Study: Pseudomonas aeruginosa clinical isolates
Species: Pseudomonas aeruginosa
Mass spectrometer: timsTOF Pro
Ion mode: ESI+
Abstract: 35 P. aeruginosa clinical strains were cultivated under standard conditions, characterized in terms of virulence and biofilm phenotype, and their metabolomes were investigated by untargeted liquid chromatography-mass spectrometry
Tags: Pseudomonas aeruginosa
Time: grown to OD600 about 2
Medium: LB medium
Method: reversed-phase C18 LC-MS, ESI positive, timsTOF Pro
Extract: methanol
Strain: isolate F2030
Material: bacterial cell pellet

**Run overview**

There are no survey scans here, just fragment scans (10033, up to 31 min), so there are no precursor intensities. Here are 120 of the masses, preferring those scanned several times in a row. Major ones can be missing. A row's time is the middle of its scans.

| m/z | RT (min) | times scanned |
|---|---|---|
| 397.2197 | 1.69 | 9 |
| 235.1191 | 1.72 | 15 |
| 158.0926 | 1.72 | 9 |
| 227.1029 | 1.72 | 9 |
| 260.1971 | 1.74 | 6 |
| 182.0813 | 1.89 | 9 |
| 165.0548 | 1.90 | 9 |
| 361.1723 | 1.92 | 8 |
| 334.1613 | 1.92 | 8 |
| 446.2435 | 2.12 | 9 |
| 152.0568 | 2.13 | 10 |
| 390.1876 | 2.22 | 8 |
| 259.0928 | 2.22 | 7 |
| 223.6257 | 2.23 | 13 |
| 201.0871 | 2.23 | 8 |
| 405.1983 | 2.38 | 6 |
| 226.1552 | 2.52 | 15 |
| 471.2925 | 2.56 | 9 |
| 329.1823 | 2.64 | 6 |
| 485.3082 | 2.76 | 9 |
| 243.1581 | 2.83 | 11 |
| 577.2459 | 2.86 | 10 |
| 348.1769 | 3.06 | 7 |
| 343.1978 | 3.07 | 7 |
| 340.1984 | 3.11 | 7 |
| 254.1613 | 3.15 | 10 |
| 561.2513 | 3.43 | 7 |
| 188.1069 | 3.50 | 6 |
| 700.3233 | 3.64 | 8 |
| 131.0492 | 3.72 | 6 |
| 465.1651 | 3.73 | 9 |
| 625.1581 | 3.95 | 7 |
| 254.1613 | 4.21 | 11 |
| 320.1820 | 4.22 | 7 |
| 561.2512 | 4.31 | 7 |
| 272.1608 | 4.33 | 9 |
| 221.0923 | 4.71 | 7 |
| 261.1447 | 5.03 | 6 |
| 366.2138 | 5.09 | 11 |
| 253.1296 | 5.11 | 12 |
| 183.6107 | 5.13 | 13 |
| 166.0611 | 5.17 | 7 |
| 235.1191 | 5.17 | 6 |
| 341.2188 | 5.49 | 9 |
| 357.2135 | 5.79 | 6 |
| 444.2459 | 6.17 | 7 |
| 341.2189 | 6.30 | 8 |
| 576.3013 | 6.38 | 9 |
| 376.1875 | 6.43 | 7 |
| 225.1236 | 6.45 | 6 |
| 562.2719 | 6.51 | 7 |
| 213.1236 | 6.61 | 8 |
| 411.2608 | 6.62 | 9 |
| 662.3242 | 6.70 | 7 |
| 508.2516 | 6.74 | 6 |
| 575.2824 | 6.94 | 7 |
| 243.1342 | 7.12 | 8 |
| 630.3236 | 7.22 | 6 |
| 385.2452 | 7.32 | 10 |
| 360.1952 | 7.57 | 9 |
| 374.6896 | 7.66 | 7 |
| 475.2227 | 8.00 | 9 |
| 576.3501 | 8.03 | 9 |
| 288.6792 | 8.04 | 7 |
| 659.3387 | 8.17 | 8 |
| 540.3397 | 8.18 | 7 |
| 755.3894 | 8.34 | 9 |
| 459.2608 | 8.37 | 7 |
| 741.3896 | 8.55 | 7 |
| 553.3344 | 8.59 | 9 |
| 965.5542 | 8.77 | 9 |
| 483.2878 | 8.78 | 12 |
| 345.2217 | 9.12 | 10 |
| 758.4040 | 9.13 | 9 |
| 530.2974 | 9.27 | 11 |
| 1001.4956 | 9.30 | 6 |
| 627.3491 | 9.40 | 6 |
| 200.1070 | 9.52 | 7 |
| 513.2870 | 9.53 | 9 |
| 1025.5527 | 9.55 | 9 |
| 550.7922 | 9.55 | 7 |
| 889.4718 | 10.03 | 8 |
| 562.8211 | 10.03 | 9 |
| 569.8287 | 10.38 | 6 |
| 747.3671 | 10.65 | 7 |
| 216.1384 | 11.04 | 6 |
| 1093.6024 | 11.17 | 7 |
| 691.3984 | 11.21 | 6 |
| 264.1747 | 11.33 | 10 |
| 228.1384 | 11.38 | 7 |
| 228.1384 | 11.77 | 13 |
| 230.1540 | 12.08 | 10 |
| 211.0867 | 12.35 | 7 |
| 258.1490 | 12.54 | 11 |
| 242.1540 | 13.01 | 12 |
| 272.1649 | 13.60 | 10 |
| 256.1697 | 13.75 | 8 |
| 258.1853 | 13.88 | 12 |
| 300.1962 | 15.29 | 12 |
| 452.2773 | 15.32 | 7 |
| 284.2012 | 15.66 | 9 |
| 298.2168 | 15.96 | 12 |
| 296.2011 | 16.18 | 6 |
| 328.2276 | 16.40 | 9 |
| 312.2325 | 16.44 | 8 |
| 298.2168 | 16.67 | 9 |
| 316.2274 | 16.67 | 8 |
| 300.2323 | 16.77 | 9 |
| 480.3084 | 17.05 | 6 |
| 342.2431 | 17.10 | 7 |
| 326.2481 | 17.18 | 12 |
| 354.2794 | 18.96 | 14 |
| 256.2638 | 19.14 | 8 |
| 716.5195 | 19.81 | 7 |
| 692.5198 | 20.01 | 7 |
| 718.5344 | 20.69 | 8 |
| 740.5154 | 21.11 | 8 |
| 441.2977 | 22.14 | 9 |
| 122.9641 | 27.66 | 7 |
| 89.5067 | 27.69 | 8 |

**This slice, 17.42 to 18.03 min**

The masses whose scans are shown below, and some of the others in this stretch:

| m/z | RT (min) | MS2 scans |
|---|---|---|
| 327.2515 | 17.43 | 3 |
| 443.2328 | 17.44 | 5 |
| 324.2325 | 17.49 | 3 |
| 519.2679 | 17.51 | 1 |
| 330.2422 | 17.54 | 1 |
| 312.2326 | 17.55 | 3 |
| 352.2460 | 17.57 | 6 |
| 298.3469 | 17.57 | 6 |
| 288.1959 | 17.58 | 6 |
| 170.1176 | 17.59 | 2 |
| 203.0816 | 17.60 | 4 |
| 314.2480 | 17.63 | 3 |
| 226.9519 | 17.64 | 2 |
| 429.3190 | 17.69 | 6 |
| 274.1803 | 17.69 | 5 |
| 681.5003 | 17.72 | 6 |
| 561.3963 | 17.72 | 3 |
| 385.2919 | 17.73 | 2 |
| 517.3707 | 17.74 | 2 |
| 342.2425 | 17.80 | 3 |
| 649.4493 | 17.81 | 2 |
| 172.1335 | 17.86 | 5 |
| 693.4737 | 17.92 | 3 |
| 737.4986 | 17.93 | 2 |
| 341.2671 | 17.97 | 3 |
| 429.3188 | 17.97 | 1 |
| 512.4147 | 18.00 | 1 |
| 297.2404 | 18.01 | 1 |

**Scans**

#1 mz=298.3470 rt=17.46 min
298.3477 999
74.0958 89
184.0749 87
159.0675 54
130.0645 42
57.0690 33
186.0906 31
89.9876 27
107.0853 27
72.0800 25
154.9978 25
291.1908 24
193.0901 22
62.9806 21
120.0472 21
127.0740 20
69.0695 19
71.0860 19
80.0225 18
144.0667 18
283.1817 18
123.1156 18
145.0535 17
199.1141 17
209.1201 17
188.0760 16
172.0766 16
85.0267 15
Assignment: Low-mass fragments fit 71.0860 C5H11+, 69.0695 C5H9+. No formula scored well. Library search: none.

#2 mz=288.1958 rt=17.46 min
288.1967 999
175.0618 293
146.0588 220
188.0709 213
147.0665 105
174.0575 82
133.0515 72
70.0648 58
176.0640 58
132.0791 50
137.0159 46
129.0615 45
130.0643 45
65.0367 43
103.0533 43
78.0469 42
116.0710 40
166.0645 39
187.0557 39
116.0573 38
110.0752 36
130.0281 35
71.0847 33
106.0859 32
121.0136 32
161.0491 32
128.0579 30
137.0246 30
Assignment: The ion is C18H26NO2+.

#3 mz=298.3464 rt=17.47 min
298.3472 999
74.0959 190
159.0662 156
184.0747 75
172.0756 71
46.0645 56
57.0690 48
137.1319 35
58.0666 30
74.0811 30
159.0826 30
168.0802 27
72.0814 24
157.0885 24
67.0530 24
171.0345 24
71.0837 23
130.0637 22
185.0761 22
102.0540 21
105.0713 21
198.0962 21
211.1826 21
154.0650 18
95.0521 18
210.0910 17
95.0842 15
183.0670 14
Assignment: Low-mass fragments fit 74.0959 C4H12N+, 72.0814 C4H10N+. No formula scored well. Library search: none.

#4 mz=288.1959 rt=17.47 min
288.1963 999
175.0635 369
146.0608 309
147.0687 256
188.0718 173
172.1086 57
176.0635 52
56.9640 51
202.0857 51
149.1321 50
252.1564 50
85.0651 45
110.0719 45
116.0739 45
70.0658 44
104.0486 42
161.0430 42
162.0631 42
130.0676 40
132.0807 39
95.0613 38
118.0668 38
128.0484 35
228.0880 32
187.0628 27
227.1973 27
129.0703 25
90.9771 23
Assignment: The ion is C18H26NO2+. This scan alone may not settle the call. Confidence 0.96.
Fragment ions:
  m/z 70.0658 C4H8N+
  m/z 85.0651 C5H9O+
  m/z 104.0486 C7H6N+
  m/z 129.0703 C10H9+
  m/z 132.0807 C9H10N+
  m/z 146.0608 C9H8NO+
  m/z 147.0687 C9H9NO+•
  m/z 149.1321 C11H17+
  m/z 175.0635 C10H9NO2+•
  m/z 202.0857 C12H12NO2+ (loss of C6H14)
  m/z 288.1963 C18H26NO2+ precursor

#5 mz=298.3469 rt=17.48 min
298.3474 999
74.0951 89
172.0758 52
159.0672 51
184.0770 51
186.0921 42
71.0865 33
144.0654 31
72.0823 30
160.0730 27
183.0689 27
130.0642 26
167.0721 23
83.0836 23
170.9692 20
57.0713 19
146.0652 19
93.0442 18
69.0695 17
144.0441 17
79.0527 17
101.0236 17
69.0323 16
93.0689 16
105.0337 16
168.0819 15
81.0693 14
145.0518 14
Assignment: Low-mass fragments fit 93.0442 C5H5N2+, 81.0693 C6H9+, 69.0695 C5H9+. No formula scored well. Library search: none.

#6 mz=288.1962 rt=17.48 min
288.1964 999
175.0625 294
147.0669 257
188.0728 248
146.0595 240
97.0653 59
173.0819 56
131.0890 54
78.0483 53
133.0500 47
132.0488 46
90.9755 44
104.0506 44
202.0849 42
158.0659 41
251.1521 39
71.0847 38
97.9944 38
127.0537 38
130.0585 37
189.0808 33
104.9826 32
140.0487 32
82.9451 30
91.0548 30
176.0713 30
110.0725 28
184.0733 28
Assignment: The ion is C18H26NO2+. This scan alone may not settle the call.

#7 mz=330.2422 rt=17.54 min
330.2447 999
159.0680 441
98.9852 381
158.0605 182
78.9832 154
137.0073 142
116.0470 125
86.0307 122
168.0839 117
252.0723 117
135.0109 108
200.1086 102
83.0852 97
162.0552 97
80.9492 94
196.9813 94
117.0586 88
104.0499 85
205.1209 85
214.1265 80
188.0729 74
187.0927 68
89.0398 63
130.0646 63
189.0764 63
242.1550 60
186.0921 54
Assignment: Ion formula probably C21H32NO2+. This ion alone may not settle the call.

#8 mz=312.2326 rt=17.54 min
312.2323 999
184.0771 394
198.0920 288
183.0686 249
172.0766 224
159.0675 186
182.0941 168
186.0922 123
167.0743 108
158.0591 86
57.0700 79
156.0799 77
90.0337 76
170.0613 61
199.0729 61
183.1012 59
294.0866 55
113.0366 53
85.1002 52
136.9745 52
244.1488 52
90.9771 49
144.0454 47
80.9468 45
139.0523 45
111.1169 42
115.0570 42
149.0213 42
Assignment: Low-mass fragments fit 111.1169 C8H15+, 90.0337 C6H4N+, 57.0700 C4H9+. No formula scored well. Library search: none.

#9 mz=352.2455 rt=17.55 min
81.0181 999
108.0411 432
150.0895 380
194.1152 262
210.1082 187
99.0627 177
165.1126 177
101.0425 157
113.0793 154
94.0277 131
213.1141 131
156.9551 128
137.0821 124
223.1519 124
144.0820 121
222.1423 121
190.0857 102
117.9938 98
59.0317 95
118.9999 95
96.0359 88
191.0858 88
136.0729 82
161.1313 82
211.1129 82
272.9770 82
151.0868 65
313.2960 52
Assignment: Ion C18H35NNaO4+, likely [M+Na]+ of C18H35NO4; structure open. This scan alone may not settle the call. Confidence 0.72.
Fragment ions:
  m/z 108.0411 C4H7NNaO+
  m/z 136.0729 C6H11NNaO+
  m/z 150.0895 C7H13NNaO+
  m/z 165.1126 C7H17O4+
  m/z 194.1152 C9H17NNaO2+
Chance of each structure for C18H35NO4 [M+Na]+:
  CCCCCCCCC1OOC(CCCCCCCC(N)=O)O1 (in silico): 0.14
  something else: 0.86

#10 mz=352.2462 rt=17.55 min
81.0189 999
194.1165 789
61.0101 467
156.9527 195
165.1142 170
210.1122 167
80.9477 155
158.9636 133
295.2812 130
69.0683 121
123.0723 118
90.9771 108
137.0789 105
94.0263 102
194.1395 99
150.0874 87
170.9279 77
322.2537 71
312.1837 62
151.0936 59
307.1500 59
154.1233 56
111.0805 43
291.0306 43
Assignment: Ion formula probably C18H35NNaO4+. This scan alone may not settle the call.

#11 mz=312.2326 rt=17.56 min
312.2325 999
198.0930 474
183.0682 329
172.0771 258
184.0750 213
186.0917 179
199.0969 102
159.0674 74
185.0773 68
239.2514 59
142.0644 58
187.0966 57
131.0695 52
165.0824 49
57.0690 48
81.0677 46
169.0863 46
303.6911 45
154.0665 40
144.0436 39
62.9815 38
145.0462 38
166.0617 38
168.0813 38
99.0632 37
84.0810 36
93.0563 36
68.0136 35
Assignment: Low-mass fragments fit 168.0813 C12H10N+, 84.0810 C5H10N+, 68.0136 C3H2NO+. No formula scored well. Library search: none.

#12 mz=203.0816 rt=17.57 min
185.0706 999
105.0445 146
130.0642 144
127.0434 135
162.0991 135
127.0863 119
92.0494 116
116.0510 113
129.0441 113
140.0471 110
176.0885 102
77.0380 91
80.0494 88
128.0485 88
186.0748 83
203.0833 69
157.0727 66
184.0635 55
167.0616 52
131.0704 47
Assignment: Tentatively Vasicinone, O=c1c2ccccc2nc2n1CCC2O (C11H10N2O2, [M+H]+). Confidence 0.64. Class: Diazanaphthalenes.
Fragment ions:
  m/z 77.0380 C6H5+
  m/z 80.0494 C5H6N+
  m/z 92.0494 C6H6N+
  m/z 105.0445 C6H5N2+ (loss of C5H6O2)
  m/z 129.0441 C8H5N2+ (loss of C3H6O2)
  m/z 130.0642 C9H8N+ (loss of C2H3NO2)
  m/z 185.0706 C11H9N2O+ (loss of H2O)
  m/z 203.0833 C11H11N2O2+ precursor
Chance of each structure for C11H10N2O2 [M+H]+:
  Vasicinone, O=c1c2ccccc2nc2n1CCC2O: 0.64
  something else: 0.36

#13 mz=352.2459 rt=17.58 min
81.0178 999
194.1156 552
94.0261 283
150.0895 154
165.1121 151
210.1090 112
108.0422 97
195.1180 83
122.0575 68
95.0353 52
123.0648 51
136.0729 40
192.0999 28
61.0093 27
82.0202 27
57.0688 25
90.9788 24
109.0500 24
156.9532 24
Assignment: Ion C18H35NNaO4+, likely [M+Na]+ of C18H35NO4; structure open. Confidence 0.77.
Fragment ions:
  m/z 94.0261 C3H5NNaO+
  m/z 108.0422 C4H7NNaO+
  m/z 122.0575 C5H9NNaO+
  m/z 123.0648 C4H11O4+
  m/z 136.0729 C6H11NNaO+
  m/z 150.0895 C7H13NNaO+
  m/z 165.1121 C7H17O4+
  m/z 194.1156 C9H17NNaO2+
Chance of each structure for C18H35NO4 [M+Na]+:
  CCCCCCCCC1OOC(CCCCCCCC(N)=O)O1 (in silico): 0.19
  something else: 0.81

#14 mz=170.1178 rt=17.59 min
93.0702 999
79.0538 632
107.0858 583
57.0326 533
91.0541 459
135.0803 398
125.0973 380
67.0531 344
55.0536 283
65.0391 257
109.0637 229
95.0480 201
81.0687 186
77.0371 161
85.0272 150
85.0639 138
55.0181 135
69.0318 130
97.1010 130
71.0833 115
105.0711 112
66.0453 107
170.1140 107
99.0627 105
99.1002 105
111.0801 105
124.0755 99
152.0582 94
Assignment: The ion is C9H16NO2+. Confidence 0.98.
Fragment ions:
  m/z 55.0181 C3H3O+
  m/z 55.0536 C4H7+
  m/z 57.0326 C3H5O+
  m/z 65.0391 C5H5+
  m/z 79.0538 C6H7+ (loss of C3H9NO2)
  m/z 85.0639 C5H9O+ (loss of C4H7NO)
  m/z 91.0541 C7H7+
  m/z 93.0702 C7H9+ (loss of C2H7NO2)
  m/z 97.1010 C7H13+ (loss of C2H3NO2)
  m/z 107.0858 C8H11+ (loss of CH5NO2)
  m/z 111.0801 C7H11O+ (loss of C2H5NO)
  m/z 124.0755 C7H10NO+ (loss of C2H6O)
  m/z 135.0803 C9H11O+ (loss of H2O + NH3)

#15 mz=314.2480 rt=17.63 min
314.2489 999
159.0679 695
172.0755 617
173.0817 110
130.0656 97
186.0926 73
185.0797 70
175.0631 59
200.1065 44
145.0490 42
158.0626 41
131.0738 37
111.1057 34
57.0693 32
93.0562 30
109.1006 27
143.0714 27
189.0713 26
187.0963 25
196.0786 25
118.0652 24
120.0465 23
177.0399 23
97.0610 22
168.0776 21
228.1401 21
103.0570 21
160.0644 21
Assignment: Ion C21H32NO+, likely [M+H]+ of C21H31NO; structure open. Confidence 0.92. Class: Quinolines and derivatives.
Fragment ions:
  m/z 57.0693 C4H9+
  m/z 130.0656 C9H8N+
  m/z 159.0679 C10H9NO+•
  m/z 172.0755 C11H10NO+
  m/z 200.1065 C13H14NO+
  m/z 314.2489 C21H32NO+ precursor

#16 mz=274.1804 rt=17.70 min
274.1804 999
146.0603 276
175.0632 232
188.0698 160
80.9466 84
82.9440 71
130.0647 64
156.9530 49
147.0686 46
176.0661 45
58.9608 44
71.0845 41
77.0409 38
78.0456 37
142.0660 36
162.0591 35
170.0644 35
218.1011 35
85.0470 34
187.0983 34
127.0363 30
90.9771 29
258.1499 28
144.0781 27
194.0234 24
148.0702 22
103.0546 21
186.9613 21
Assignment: Ion C17H24NO2+, likely [M+H]+ of C17H23NO2; structure open. Confidence 0.92.
Fragment ions:
  m/z 78.0456 C6H6+•
  m/z 103.0546 C8H7+
  m/z 130.0647 C9H8N+
  m/z 142.0660 C10H8N+
  m/z 146.0603 C9H8NO+
  m/z 147.0686 C9H9NO+•
  m/z 175.0632 C10H9NO2+•
  m/z 187.0983 C12H13NO+•
  m/z 188.0698 C11H10NO2+ (loss of C6H14)
  m/z 258.1499 C16H20NO2+ (loss of CH4)
  m/z 274.1804 C17H24NO2+ precursor
Chance of each structure for C17H23NO2 [M+H]+:
  3-hydroxy-2-octyl-1H-quinolin-4-one, CCCCCCCCc1nc2ccccc2c(O)c1O (in silico): 0.08
  4-hydroxy-3-octyl-1H-quinolin-2-one, CCCCCCCCc1c(O)c2ccccc2[nH]c1=O: 0.03
  something else: 0.89

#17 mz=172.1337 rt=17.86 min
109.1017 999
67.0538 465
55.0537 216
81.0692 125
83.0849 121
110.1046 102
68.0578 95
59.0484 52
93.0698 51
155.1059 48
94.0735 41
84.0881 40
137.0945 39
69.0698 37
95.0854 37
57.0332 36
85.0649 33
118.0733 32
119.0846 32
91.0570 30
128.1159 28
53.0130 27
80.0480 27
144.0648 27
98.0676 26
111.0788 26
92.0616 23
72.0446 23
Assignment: The ion is C9H18NO2+. Confidence 1.00.
Fragment ions:
  m/z 55.0537 C4H7+
  m/z 59.0484 C3H7O+
  m/z 67.0538 C5H7+
  m/z 81.0692 C6H9+ (loss of C3H9NO2)
  m/z 83.0849 C6H11+ (loss of C3H7NO2)
  m/z 93.0698 C7H9+
  m/z 109.1017 C8H13+ (loss of CH5NO2)
  m/z 155.1059 C9H15O2+ (loss of NH3)

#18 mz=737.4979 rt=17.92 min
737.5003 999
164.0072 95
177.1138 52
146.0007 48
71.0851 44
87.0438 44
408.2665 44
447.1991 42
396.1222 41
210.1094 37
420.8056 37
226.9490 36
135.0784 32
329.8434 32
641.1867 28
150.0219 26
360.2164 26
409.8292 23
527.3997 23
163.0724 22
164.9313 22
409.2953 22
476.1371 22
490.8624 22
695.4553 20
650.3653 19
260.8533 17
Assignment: Low-mass fragments fit 87.0438 C4H7O2+, 71.0851 C5H11+. No formula scored well. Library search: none.

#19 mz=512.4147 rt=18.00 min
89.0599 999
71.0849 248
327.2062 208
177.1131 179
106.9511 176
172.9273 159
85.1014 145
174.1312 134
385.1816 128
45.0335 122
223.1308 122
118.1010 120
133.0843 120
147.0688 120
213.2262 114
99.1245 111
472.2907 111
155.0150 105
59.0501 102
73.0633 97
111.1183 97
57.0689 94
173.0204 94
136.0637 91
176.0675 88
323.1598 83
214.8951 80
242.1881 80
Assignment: Low-mass fragments fit 89.0599 C4H9O2+, 85.1014 C6H13+, 45.0335 C2H5O+. Possible markers: 89.0599 (polyethylene glycol unit). No formula scored well. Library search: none.

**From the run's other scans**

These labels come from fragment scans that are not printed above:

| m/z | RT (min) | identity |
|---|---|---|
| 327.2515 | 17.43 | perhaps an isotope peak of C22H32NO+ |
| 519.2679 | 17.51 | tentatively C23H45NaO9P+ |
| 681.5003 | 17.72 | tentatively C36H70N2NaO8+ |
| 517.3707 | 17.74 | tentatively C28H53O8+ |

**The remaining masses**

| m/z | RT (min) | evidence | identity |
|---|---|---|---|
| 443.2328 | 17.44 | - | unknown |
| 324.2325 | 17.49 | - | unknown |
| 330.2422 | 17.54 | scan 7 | tentatively C21H32NO2+ |
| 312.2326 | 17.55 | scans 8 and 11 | unknown |
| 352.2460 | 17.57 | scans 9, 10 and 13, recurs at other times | probably C18H35NO4 [M+Na]+ (perhaps background, or a peak's tail) |
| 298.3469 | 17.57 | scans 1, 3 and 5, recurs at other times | unknown (perhaps background, or a peak's tail) |
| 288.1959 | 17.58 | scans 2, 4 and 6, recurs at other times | probably C18H26NO2+ (perhaps background, or a peak's tail) |
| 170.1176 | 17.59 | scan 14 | C9H16NO2+ |
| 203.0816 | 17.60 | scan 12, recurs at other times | tentatively Vasicinone, C11H10N2O2 [M+H]+ (perhaps background, or a peak's tail) |
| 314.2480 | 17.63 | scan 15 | probably C21H31NO [M+H]+ |
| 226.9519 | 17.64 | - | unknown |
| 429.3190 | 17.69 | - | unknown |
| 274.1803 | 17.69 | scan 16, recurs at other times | probably C17H23NO2 [M+H]+ (perhaps background, or a peak's tail) |
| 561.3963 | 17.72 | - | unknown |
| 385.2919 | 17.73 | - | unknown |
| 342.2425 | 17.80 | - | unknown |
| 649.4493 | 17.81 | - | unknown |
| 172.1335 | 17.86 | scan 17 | C9H18NO2+ |
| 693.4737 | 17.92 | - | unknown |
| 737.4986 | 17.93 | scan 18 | unknown |
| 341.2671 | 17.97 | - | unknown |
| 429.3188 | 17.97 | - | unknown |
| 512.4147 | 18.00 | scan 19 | unknown |
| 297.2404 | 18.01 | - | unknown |